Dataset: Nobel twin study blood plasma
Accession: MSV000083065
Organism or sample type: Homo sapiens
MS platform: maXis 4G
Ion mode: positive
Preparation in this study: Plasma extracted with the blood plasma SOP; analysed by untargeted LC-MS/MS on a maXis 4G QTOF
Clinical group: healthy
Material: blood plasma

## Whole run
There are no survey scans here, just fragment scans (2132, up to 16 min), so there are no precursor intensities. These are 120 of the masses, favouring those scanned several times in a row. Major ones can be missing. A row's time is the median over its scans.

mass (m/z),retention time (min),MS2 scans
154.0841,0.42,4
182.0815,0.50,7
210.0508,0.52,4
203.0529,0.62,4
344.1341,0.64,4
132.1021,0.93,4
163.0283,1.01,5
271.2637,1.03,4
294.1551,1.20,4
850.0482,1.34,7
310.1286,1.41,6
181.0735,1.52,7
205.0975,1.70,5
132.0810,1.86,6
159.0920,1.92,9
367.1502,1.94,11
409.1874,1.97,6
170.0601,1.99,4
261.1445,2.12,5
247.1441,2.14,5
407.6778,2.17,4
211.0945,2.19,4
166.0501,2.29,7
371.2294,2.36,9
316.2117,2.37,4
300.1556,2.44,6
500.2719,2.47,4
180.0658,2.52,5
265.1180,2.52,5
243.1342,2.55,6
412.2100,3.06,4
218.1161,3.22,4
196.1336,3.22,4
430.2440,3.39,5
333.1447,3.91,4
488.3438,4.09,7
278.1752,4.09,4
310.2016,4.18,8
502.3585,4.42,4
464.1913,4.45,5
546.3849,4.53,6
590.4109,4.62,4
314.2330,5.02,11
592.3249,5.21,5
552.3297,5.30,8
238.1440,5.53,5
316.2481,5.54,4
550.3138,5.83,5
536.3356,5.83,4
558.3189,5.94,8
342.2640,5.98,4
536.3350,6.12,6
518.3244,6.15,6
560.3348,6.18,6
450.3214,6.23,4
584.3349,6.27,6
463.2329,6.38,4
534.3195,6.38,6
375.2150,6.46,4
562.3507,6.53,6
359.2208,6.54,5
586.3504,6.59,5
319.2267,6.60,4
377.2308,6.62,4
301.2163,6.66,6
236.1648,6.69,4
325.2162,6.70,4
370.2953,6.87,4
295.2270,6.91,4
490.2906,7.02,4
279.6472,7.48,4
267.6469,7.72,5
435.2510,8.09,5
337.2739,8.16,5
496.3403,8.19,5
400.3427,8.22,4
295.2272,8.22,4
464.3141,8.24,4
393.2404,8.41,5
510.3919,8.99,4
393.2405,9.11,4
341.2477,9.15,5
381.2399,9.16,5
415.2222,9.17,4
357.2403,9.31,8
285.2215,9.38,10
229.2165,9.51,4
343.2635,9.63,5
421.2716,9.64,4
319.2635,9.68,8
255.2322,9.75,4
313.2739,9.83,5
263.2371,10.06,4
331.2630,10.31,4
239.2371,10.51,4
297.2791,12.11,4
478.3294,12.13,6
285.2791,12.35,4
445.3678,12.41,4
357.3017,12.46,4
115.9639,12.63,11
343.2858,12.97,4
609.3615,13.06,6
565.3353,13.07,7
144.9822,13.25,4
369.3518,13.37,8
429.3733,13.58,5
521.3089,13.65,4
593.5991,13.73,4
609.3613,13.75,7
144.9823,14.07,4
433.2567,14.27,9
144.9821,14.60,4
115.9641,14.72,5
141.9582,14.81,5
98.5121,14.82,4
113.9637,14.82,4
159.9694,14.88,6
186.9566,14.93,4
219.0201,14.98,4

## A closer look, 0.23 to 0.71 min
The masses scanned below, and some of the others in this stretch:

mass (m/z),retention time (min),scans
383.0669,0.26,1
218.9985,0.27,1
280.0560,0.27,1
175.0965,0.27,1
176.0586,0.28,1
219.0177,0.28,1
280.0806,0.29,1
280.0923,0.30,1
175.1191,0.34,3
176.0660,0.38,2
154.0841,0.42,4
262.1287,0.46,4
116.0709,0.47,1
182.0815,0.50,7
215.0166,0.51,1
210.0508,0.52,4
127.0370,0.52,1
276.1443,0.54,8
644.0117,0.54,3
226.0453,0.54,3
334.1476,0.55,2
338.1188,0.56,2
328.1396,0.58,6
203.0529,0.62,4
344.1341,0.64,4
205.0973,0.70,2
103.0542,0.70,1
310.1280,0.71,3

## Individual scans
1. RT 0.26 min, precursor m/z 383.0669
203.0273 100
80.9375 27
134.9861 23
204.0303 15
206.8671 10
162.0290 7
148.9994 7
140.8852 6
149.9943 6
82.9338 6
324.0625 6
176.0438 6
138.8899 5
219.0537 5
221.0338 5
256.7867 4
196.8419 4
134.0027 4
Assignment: Reads as inorganic or metal-containing ion.

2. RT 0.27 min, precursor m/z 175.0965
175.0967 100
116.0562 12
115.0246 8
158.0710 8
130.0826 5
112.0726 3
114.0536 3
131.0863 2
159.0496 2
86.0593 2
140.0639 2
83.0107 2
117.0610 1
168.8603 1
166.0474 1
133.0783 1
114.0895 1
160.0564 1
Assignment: Neutral losses: NH3 to 158.0710. Low-mass fragments fit 158.0710 C9H8N3+.

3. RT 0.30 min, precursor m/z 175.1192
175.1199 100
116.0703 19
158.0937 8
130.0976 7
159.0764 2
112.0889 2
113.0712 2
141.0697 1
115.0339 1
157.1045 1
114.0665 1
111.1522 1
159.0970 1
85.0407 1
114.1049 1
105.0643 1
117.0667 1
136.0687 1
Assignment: [M+H]+ of C6H14N4O2; a weak lead is Arginine, NC(N)=NCCCC(N)C(=O)O or something close to it. This scan alone may not settle the call.
Candidates for C6H14N4O2 [M+H]+, with the chance of each: Arginine, NC(N)=NCCCC(N)C(=O)O (0.31) | 3-amino-5-(diaminomethylideneamino)pentanoic acid, N=C(N)NCCC(N)CC(=O)O (0.04) | none of these (0.65)
Peaks: 113.0712 = C5H9N2O+ (loss of CH6N2O) | 114.0665 = C4H8N3O+ (loss of C2H7NO) | 116.0703 = C5H10NO2+ (loss of CH5N3) | 130.0976 = C5H12N3O+ (loss of CH3NO) | 175.1199 = precursor

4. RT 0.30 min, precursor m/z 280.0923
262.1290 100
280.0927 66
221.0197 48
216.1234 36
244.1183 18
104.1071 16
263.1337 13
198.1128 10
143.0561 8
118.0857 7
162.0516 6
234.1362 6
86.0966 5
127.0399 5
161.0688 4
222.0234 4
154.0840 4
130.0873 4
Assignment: Tentative composition C8H20NNaO6P+. Some main peaks are unassigned, so the spectrum may be mixed.

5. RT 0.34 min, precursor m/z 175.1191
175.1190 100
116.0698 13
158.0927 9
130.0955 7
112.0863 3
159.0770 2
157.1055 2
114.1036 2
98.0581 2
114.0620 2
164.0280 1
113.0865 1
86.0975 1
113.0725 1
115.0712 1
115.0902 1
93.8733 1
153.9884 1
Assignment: [M+H]+ of C6H14N4O2; a weak lead is Arginine, NC(N)=NCCCC(N)C(=O)O or something close to it. This scan alone may not settle the call.
Candidates for C6H14N4O2 [M+H]+, with the chance of each: Arginine, NC(N)=NCCCC(N)C(=O)O (0.38) | none of these (0.62)
Peaks: 112.0863 = C5H10N3+ (loss of CH5NO2) | 114.1036 = C5H12N3+ (loss of CH3NO2) | 116.0698 = C5H10NO2+ (loss of CH5N3) | 158.0927 = C6H12N3O2+ (loss of NH3) | 175.1190 = precursor

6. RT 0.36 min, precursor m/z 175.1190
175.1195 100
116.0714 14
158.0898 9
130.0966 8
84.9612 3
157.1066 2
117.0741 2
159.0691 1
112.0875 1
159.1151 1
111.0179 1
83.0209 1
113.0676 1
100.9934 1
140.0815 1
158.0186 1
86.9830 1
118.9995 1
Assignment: [M+H]+ of C6H14N4O2; a weak lead is Arginine, NC(N)=NCCCC(N)C(=O)O or something close to it. This scan alone may not settle the call.
Candidates for C6H14N4O2 [M+H]+, with the chance of each: Arginine, NC(N)=NCCCC(N)C(=O)O (0.45) | 2-amino-4-[carbamimidoyl(methyl)amino]butanoic acid, CN(CCC(N)C(=O)O)C(=N)N (0.03) | none of these (0.52)
Peaks: 112.0875 = C5H10N3+ (loss of CH5NO2) | 116.0714 = C5H10NO2+ (loss of CH5N3) | 130.0966 = C5H12N3O+ (loss of CH3NO) | 140.0815 = C6H10N3O+ (loss of H2O + NH3) | 175.1195 = precursor

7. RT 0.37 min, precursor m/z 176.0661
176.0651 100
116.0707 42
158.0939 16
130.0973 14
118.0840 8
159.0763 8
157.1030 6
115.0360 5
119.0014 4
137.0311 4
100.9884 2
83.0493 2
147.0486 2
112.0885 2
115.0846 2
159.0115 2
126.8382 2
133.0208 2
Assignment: Not annotated.

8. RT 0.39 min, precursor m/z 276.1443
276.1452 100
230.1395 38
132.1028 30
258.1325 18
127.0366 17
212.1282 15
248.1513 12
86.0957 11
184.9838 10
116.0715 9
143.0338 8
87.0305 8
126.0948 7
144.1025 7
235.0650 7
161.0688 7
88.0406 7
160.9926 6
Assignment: The ion is C12H22NO6+.

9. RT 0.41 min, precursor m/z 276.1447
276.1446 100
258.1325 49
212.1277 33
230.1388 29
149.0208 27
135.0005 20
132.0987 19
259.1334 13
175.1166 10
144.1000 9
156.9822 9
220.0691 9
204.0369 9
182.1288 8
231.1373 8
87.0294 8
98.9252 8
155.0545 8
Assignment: Tentative composition C12H22NO6+.

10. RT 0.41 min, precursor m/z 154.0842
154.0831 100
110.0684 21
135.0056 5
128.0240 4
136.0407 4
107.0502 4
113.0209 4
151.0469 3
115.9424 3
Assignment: Tentative composition C6H13NNaO2+. This scan alone may not settle the call.

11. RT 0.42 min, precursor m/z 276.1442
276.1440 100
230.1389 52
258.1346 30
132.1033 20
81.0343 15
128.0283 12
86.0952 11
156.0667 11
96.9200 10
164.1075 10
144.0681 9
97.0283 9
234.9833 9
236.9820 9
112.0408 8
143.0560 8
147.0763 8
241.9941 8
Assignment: Tentative composition C12H22NO6+.

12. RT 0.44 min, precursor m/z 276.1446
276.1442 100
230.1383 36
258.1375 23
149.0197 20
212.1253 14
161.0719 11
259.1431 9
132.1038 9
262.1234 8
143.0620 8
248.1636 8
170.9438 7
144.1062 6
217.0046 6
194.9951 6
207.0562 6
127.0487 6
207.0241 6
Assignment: Tentative composition C12H22NO6+.

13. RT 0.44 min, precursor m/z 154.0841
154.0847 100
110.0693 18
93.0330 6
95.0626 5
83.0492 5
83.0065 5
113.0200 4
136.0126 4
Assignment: Tentative composition C6H13NNaO2+. This scan alone may not settle the call.

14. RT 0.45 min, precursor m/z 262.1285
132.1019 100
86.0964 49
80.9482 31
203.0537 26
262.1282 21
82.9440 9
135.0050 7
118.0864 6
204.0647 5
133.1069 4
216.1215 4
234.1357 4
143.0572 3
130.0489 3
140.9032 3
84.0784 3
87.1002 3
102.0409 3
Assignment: Ion C11H20NO6+, likely [M+H]+ of C11H19NO6; structure open.
Peaks: 86.0964 = C5H12N+ | 118.0864 = C5H12NO2+ | 132.1019 = C6H14NO2+ | 262.1282 = precursor

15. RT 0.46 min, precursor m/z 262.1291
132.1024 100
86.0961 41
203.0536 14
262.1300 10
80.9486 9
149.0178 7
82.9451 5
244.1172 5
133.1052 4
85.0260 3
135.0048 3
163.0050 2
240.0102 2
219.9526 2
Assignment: Ion C11H20NO6+, likely [M+H]+ of C11H19NO6; structure open.
Peaks: 86.0961 = C5H12N+ | 132.1024 = C6H14NO2+ | 244.1172 = C11H18NO5+ (loss of H2O) | 262.1300 = precursor

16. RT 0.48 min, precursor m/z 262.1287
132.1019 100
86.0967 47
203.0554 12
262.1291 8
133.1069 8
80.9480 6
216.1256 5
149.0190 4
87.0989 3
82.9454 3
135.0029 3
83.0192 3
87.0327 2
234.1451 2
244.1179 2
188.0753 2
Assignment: Ion C11H20NO6+, likely [M+H]+ of C11H19NO6; structure open. This scan alone may not settle the call.
Peaks: 86.0967 = C5H12N+ | 132.1019 = C6H14NO2+ | 203.0554 = C8H11O6+ (loss of C3H9N) | 262.1291 = precursor

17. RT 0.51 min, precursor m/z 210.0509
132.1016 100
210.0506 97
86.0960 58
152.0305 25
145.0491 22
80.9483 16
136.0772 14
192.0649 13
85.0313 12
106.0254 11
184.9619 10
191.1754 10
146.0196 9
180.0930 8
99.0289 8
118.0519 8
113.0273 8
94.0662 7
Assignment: Low-mass fragments fit 86.0960 C5H12N+.

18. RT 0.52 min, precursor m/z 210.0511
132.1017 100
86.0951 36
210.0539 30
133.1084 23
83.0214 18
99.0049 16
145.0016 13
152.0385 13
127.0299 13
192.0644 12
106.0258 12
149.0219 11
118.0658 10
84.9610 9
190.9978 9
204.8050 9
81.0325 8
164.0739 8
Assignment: Tentative composition C6H10ClN5Na+. Another ion of the same compound would help confirm this. Some main peaks are unassigned, so the spectrum may be mixed.

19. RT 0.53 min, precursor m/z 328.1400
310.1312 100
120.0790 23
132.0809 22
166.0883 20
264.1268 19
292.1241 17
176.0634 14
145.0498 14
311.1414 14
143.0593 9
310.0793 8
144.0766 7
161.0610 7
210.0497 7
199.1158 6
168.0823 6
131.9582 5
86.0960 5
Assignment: Tentative composition C15H22NO7+.

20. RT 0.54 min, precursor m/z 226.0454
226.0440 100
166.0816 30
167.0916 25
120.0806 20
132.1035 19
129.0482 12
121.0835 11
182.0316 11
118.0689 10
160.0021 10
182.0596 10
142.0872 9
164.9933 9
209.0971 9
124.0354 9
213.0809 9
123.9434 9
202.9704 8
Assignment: No annotation.

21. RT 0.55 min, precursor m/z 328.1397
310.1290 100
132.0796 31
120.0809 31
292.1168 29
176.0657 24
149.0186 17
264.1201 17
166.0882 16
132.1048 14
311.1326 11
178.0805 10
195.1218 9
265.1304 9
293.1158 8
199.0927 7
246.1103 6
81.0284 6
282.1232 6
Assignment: Ion C15H22NO7+, likely [M+H]+ of C15H21NO7; structure open.

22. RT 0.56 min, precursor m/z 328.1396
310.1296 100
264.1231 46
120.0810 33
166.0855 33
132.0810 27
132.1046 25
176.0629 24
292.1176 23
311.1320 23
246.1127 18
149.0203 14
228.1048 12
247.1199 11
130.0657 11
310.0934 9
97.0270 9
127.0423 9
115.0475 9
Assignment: Ion C15H22NO7+, likely [M+H]+ of C15H21NO7; structure open.
Peaks: 120.0810 = C8H10N+ | 130.0657 = C9H8N+ | 132.0810 = C9H10N+ | 166.0855 = C9H12NO2+ | 176.0629 = C14H8+• | 246.1127 = C14H16NO3+ | 247.1199 = C14H17NO3+• | 264.1231 = C14H18NO4+ (loss of CH2O2 + H2O) | 292.1176 = C15H18NO5+ (loss of 2 H2O) | 310.1296 = C15H20NO6+ (loss of H2O)

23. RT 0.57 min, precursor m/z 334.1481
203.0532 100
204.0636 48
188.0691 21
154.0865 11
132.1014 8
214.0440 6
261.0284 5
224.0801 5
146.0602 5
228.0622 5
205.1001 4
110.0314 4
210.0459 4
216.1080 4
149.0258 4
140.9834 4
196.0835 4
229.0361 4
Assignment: Ion C18H24NO3S+, likely [M+H]+ of C18H23NO3S; structure open. This scan alone may not settle the call.
Peaks: 132.1014 = C6H14NO2+ | 146.0602 = C9H8NO+ | 154.0865 = C8H12NO2+ | 203.0532 = C12H11OS+

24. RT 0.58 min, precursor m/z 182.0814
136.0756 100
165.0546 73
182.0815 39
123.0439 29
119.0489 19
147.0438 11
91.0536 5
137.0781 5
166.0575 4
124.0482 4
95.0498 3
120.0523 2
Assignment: [M+H]+ of Tyrosine (C9H11NO3); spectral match. NC(Cc1ccc(O)cc1)C(=O)O.
Peaks: 91.0536 = C7H7+ (loss of C2H5NO3) | 95.0498 = C6H7O+ (loss of C3H5NO2) | 119.0489 = C8H7O+ (loss of CH5NO2) | 123.0439 = C7H7O2+ (loss of C2H5NO) | 136.0756 = C8H10NO+ (loss of CH2O2) | 147.0438 = C9H7O2+ (loss of H2O + NH3) | 165.0546 = C9H9O3+ (loss of NH3) | 182.0815 = precursor

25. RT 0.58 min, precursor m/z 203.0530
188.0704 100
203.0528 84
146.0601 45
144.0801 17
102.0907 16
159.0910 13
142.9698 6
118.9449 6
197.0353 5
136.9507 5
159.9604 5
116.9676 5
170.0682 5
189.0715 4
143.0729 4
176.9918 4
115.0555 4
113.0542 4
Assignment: Reads as calcium adduct ion (CaC6H15N2OS+).

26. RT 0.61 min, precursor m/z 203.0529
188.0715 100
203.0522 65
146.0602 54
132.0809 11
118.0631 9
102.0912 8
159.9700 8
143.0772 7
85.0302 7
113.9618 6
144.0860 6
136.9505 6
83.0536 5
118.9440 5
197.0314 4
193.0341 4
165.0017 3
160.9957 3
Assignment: Reads as calcium adduct ion (CaC6H15N2OS+).

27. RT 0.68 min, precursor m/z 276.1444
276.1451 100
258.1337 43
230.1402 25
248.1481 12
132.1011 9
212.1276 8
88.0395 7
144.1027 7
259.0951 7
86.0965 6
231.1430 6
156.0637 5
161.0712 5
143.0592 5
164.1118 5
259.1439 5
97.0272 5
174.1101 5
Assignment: The ion is C12H22NO6+.

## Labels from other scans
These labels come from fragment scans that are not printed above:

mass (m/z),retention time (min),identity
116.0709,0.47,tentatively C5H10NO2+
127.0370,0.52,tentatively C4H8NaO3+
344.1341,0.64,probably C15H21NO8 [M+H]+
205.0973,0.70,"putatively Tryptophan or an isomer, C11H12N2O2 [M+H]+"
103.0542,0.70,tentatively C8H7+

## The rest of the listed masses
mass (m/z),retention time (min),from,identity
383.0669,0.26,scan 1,probably an inorganic or metal-containing ion
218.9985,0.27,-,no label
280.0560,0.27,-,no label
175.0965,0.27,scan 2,no label
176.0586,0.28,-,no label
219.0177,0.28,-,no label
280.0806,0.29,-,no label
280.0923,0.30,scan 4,tentatively C8H20NNaO6P+ (the spectrum may be mixed)
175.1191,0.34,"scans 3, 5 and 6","tentatively Arginine or an isomer, C6H14N4O2 [M+H]+"
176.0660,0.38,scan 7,no label
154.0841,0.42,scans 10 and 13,tentatively C6H13NNaO2+
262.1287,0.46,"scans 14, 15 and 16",probably C11H19NO6 [M+H]+
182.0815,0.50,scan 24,"putatively Tyrosine, C9H11NO3 [M+H]+"
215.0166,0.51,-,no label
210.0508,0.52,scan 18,tentatively C6H10ClN5Na+ (the spectrum may be mixed)
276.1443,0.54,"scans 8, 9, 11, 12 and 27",probably C12H22NO6+
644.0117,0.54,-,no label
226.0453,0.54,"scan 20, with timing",probably [M+2Na-H]+ of the molecule that gives 182.0815 (putatively Tyrosine)
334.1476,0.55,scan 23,probably C18H23NO3S [M+H]+
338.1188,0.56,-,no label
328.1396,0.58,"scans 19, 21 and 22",probably C15H21NO7 [M+H]+
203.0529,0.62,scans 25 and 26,probably a calcium adduct ion
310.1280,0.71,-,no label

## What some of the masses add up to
- At 0.50 min, 2 masses probably come from one molecule, putatively Tyrosine (C9H11NO3): 182.0815 [M+H]+ and 226.0453 [M+2Na-H]+.